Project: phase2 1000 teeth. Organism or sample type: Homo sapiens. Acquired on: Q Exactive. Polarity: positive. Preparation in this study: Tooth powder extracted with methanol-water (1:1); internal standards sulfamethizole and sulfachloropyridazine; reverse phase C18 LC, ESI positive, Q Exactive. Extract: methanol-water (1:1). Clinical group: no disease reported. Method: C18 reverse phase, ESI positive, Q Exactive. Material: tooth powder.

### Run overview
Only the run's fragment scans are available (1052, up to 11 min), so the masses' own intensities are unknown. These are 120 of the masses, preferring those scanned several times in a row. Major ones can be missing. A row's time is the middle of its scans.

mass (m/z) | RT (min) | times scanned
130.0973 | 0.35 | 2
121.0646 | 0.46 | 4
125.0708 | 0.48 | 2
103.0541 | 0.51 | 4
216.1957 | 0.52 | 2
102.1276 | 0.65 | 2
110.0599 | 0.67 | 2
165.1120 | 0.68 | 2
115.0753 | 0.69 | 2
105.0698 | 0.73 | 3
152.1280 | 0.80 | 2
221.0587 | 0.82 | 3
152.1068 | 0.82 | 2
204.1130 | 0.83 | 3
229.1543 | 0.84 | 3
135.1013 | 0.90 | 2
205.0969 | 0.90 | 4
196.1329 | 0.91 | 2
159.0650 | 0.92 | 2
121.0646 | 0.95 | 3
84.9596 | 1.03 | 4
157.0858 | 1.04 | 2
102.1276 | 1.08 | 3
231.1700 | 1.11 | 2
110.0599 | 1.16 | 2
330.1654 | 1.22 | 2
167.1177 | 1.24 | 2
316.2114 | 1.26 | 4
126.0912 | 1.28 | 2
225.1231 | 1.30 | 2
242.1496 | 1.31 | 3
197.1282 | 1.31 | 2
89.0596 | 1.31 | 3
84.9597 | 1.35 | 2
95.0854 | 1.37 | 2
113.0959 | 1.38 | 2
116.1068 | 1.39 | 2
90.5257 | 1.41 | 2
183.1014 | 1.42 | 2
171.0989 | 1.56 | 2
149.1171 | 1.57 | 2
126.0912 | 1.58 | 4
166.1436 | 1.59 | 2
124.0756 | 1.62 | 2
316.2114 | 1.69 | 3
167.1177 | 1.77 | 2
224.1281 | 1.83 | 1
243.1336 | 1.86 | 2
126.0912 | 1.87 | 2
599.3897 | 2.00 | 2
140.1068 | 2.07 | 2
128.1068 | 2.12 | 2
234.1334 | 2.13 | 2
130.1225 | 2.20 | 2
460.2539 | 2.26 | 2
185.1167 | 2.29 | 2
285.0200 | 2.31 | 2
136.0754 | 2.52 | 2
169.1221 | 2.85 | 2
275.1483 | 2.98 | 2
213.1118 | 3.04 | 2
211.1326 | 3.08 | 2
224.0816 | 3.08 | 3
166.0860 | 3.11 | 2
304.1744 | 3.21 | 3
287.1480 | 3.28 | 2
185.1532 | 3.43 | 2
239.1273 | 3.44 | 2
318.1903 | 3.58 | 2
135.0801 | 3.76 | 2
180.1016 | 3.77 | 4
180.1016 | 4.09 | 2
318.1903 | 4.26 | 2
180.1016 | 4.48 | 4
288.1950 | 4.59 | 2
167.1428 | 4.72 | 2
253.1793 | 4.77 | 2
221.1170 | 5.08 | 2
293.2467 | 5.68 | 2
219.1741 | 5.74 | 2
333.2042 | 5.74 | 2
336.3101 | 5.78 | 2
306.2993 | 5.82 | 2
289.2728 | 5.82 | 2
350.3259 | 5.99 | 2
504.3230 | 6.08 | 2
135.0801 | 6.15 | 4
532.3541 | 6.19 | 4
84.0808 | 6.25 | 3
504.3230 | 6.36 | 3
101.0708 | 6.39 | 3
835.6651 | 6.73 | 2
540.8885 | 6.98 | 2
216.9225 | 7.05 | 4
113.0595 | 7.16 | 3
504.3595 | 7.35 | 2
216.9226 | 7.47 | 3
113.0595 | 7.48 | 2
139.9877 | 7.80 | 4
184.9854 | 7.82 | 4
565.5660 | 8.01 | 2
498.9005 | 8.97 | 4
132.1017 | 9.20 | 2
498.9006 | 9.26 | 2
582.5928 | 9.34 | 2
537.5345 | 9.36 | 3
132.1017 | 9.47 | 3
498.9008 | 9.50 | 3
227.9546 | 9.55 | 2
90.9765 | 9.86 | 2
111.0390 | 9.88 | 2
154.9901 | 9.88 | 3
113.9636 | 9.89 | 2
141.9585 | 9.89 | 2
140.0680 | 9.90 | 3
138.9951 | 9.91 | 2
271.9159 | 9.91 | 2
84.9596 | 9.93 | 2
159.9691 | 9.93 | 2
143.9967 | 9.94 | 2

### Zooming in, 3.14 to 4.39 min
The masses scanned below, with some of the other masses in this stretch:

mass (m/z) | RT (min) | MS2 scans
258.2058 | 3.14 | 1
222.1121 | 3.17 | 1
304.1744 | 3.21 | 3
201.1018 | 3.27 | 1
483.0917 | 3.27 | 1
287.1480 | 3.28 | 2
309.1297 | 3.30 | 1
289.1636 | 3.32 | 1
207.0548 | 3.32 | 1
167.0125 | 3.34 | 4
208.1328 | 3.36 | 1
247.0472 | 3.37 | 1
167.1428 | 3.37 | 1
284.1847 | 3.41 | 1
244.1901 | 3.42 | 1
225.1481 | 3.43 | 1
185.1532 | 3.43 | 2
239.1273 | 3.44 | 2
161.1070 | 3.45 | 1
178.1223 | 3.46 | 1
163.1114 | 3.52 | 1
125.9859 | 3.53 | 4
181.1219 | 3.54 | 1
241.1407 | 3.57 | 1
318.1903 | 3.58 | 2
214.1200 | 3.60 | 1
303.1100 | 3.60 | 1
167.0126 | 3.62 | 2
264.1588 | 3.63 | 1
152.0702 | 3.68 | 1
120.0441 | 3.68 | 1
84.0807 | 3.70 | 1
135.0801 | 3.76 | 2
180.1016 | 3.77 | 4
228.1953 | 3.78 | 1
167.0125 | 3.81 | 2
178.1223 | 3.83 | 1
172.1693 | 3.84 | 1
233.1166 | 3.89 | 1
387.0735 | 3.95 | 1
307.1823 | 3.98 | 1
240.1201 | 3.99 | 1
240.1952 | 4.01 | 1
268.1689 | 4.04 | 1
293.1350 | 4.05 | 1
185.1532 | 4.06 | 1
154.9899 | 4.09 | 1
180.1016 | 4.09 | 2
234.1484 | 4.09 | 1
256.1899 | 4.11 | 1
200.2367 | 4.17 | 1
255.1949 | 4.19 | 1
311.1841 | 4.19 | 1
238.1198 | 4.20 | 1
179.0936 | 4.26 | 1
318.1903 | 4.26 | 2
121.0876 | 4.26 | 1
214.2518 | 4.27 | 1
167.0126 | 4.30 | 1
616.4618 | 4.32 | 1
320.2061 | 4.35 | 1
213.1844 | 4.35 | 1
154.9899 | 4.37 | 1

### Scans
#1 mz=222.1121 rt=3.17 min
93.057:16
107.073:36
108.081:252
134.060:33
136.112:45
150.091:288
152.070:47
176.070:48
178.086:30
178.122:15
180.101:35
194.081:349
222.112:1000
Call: Tentatively ethyl 4-[acetyl(methyl)amino]benzoate, CCOC(=O)c1ccc(N(C)C(C)=O)cc1 (C12H15NO3, [M+H]+). Likely class: Benzene and substituted derivatives.
Peak assignments:
  107.073 C7H9N+•
  108.081 C7H10N+
  134.060 C8H8NO+
  136.112 C9H14N+
  150.091 C9H12NO+
  152.070 C8H10NO2+
  176.070 C10H10NO2+
  178.086 C10H12NO2+
  178.122 C11H16NO+
  180.101 C10H14NO2+
  194.081 C10H12NO3+
  222.112 C12H16NO3+ (precursor)
Candidates for C12H15NO3 [M+H]+, with the chance of each:
  ethyl 4-[acetyl(methyl)amino]benzoate, CCOC(=O)c1ccc(N(C)C(C)=O)cc1 59%
  other 41%

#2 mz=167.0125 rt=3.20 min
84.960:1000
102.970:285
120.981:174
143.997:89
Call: Reads as inorganic or metal-containing ion.

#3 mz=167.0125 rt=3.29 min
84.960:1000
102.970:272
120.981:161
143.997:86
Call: Reads as inorganic or metal-containing ion.

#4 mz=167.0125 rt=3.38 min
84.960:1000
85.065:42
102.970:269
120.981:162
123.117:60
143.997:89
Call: Reads as inorganic or metal-containing ion.

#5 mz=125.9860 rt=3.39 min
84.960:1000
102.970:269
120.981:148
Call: Reads as calcium adduct ion (CaC3H4NO2+).

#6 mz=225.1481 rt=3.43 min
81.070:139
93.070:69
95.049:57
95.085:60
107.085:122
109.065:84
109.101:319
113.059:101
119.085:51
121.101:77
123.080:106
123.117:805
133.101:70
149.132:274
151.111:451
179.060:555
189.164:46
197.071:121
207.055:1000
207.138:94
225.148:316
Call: Composition C13H21O3+; not identified further.
Peak assignments:
  81.070 C6H9+
  93.070 C7H9+
  95.049 C6H7O+
  95.085 C7H11+
  107.085 C8H11+
  109.065 C7H9O+
  109.101 C8H13+
  113.059 C6H9O2+
  119.085 C9H11+
  121.101 C9H13+
  123.080 C8H11O+
  123.117 C9H15+
  133.101 C10H13+
  149.132 C11H17+
  151.111 C10H15O+
  207.138 C13H19O2+
  225.148 C13H21O3+ (precursor)
Candidates for C13H20O3 [M+H]+, with the chance of each:
  CC(C)=CCCC(C)=CC(=O)OCC1CO1 (in silico) 6%
  methyl (4E)-5,9-dimethyl-3-oxodeca-4,8-dienoate, COC(=O)CC(=O)C=C(C)CCC=C(C)C 4%
  CC(=O)C(O)C(=O)C1=C(C)CCCC1(C)C 4%
  other 86%

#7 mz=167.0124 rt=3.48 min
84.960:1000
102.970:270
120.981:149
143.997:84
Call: Reads as inorganic or metal-containing ion.

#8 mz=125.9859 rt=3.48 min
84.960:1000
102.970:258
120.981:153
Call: Reads as calcium adduct ion (CaC3H4NO2+).

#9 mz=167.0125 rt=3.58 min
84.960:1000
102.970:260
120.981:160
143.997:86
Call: Reads as inorganic or metal-containing ion.

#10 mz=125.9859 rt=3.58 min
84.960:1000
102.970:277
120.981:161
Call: Reads as calcium adduct ion (CaC3H4NO2+).

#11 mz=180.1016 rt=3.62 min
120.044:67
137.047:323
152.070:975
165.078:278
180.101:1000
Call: Tentatively ethyl 4-(methylamino)benzoate, CCOC(=O)c1ccc(NC)cc1 (C10H13NO2, [M+H]+). Likely class: Benzene and substituted derivatives.
Peak assignments:
  120.044 C7H6NO+
  137.047 C7H7NO2+•
  152.070 C8H10NO2+
  165.078 C9H11NO2+•
  180.101 C10H14NO2+ (precursor)
Candidates for C10H13NO2 [M+H]+, with the chance of each:
  ethyl 4-(methylamino)benzoate, CCOC(=O)c1ccc(NC)cc1 54%
  other 46%

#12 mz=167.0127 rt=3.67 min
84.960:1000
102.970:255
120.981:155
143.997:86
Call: Reads as inorganic or metal-containing ion.

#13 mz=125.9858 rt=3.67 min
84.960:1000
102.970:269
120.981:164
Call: Reads as calcium adduct ion (CaC3H4NO2+).

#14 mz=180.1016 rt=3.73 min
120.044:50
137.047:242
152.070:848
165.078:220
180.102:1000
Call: Tentatively ethyl 4-(methylamino)benzoate, CCOC(=O)c1ccc(NC)cc1 (C10H13NO2, [M+H]+). Likely class: Benzene and substituted derivatives.
Peak assignments:
  120.044 C7H6NO+
  137.047 C7H7NO2+•
  152.070 C8H10NO2+
  165.078 C9H11NO2+•
  180.102 C10H14NO2+ (precursor)
Candidates for C10H13NO2 [M+H]+, with the chance of each:
  ethyl 4-(methylamino)benzoate, CCOC(=O)c1ccc(NC)cc1 54%
  other 46%

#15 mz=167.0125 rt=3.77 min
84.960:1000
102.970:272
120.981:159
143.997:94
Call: Reads as inorganic or metal-containing ion.

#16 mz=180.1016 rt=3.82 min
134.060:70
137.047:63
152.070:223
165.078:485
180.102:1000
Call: Tentatively ethyl 4-(methylamino)benzoate, CCOC(=O)c1ccc(NC)cc1 (C10H13NO2, [M+H]+). Likely class: Benzene and substituted derivatives.
Peak assignments:
  134.060 C8H8NO+
  137.047 C7H7NO2+•
  152.070 C8H10NO2+
  165.078 C9H11NO2+•
  180.102 C10H14NO2+ (precursor)
Candidates for C10H13NO2 [M+H]+, with the chance of each:
  ethyl 4-(methylamino)benzoate, CCOC(=O)c1ccc(NC)cc1 62%
  methyl 4-(dimethylamino)benzoate, COC(=O)c1ccc(N(C)C)cc1 4%
  other 34%

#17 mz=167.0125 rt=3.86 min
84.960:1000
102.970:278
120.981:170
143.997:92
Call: Reads as inorganic or metal-containing ion.

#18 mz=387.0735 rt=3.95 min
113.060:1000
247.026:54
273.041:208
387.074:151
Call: Ranked ion formulas (unconfirmed): C16H19O9S+, score 0.87; C19H16ClN2O5+, score 0.12. The first would be C16H18O9S as [M+H]+. If C16H19O9S+: fragment formulas: 273.041 C11H13O6S+, 247.026 C9H11O6S+, 113.060 C6H9O2+.

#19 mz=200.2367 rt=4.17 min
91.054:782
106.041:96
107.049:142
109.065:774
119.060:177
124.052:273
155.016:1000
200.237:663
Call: Ion formula probably C13H30N+. Some main peaks are unassigned, so the spectrum may be mixed.

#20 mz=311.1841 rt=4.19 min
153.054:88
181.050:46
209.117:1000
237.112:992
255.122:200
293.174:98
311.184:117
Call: Ion C17H27O5+, likely [M+H]+ of C17H26O5; structure open.
Peak assignments:
  153.054 C8H9O3+
  181.050 C9H9O4+
  209.117 C12H17O3+
  237.112 C13H17O4+
  255.122 C13H19O5+
  293.174 C17H25O4+
  311.184 C17H27O5+ (precursor)

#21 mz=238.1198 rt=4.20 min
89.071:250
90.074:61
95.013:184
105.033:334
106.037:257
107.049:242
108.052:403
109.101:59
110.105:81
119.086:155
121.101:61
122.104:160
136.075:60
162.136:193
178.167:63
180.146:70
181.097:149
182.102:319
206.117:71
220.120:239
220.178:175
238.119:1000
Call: Fragments with one fitting formula: 136.075 C8H10NO+, 121.101 C9H13+, 119.086 C9H11+, 109.101 C8H13+, 107.049 C7H7O+, 95.013 C5H3O2+, 89.071 C3H9N2O+.

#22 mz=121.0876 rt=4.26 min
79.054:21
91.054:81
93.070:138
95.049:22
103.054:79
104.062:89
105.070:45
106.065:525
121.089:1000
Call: Neutral losses: NH3 to 104.062. Fragments with one fitting formula: 106.065 C7H8N+, 105.070 C8H9+, 93.070 C7H9+, 91.054 C7H7+. Often a marker: 91.054 (benzyl or tropylium); isomers are possible.

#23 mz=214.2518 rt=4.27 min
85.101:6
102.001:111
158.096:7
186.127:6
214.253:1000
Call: Ion formula probably C14H32N+.

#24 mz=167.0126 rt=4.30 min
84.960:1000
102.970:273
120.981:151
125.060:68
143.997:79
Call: Reads as inorganic or metal-containing ion.

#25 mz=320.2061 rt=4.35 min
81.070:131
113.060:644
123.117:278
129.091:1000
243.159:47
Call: Composition C15H30NO6+; not identified further.
Peak assignments:
  81.070 C6H9+
  113.060 C6H9O2+
  123.117 C9H15+
  129.091 C7H13O2+
  243.159 C13H23O4+

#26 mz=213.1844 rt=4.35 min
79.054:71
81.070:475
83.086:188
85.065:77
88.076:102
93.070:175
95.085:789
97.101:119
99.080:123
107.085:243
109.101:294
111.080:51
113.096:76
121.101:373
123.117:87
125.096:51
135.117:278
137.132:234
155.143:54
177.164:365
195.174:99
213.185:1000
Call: Ion C13H25O2+, likely [M+H]+ of C13H24O2; structure open.
Peak assignments:
  79.054 C6H7+
  81.070 C6H9+
  83.086 C6H11+
  85.065 C5H9O+
  93.070 C7H9+
  95.085 C7H11+
  97.101 C7H13+
  99.080 C6H11O+
  107.085 C8H11+
  109.101 C8H13+
  111.080 C7H11O+
  113.096 C7H13O+
  123.117 C9H15+
  125.096 C8H13O+
  135.117 C10H15+
  137.132 C10H17+
  155.143 C10H19O+
  177.164 C13H21+
  195.174 C13H23O+
  213.185 C13H25O2+ (precursor)

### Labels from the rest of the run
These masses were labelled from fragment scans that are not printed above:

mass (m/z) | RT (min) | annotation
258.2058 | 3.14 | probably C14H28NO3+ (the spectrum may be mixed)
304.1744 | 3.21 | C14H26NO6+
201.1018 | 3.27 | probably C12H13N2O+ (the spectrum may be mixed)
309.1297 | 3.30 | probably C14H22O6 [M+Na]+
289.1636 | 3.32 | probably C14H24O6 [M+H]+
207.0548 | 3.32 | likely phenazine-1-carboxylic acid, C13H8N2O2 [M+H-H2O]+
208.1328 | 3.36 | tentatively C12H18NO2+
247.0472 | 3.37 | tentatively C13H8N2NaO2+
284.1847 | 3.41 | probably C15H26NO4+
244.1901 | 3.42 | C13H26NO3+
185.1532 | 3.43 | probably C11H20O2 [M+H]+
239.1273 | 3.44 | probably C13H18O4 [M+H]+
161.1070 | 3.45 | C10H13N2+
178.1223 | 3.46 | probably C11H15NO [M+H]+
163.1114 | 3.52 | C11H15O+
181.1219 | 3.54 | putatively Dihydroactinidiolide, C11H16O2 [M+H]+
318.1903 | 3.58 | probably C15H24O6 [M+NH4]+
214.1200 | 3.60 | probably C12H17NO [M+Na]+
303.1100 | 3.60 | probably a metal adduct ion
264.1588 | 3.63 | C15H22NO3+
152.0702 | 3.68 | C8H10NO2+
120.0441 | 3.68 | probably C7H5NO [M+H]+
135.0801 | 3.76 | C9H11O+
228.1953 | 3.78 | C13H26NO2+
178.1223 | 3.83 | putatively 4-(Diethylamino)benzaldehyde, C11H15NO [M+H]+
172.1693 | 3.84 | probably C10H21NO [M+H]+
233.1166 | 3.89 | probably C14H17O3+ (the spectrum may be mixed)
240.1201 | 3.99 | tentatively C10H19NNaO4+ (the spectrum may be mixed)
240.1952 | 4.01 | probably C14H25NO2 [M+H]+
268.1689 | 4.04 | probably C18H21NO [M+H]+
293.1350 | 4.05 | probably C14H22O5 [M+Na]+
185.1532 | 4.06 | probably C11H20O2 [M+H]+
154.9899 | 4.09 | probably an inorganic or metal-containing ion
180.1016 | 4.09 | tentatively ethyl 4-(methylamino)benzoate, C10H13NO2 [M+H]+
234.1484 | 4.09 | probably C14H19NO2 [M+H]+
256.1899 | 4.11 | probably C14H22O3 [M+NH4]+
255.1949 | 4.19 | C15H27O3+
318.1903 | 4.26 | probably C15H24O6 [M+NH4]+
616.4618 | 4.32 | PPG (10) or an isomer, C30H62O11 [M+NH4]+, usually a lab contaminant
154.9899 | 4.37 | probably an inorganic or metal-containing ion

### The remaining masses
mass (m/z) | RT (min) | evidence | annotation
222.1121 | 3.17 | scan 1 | tentatively ethyl 4-[acetyl(methyl)amino]benzoate, C12H15NO3 [M+H]+
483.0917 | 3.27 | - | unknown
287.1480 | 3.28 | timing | probably [M+H]+ of the molecule that gives 309.1297 (C14H22O6)
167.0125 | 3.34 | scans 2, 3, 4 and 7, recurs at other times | probably an inorganic or metal-containing ion (perhaps background, or a peak's tail)
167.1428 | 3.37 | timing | probably [M+H-H2O]+ of the molecule that gives 185.1532 (C11H20O2)
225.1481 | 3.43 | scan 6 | C13H21O3+
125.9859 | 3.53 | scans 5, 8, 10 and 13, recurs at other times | probably a calcium adduct ion (perhaps background, or a peak's tail)
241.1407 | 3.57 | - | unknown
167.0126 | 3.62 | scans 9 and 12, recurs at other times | probably an inorganic or metal-containing ion (perhaps background, or a peak's tail)
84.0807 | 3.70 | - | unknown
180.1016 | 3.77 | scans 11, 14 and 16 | tentatively ethyl 4-(methylamino)benzoate, C10H13NO2 [M+H]+
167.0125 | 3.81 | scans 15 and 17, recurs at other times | probably an inorganic or metal-containing ion (perhaps background, or a peak's tail)
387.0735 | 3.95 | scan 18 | unknown
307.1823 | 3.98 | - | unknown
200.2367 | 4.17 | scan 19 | tentatively C13H30N+ (the spectrum may be mixed)
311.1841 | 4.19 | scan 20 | probably C17H26O5 [M+H]+
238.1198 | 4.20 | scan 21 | unknown
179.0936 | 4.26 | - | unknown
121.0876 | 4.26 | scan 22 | unknown
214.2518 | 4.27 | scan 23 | tentatively C14H32N+
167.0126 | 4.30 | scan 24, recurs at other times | probably an inorganic or metal-containing ion (perhaps background, or a peak's tail)
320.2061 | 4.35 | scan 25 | C15H30NO6+
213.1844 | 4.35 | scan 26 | probably C13H24O2 [M+H]+

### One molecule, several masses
- At 3.30 min, 2 masses probably come from one molecule, C14H22O6: 309.1297 [M+Na]+ and 287.1480 [M+H]+.
- At 3.43 min, 2 masses probably come from one molecule, C11H20O2: 185.1532 [M+H]+ and 167.1428 [M+H-H2O]+.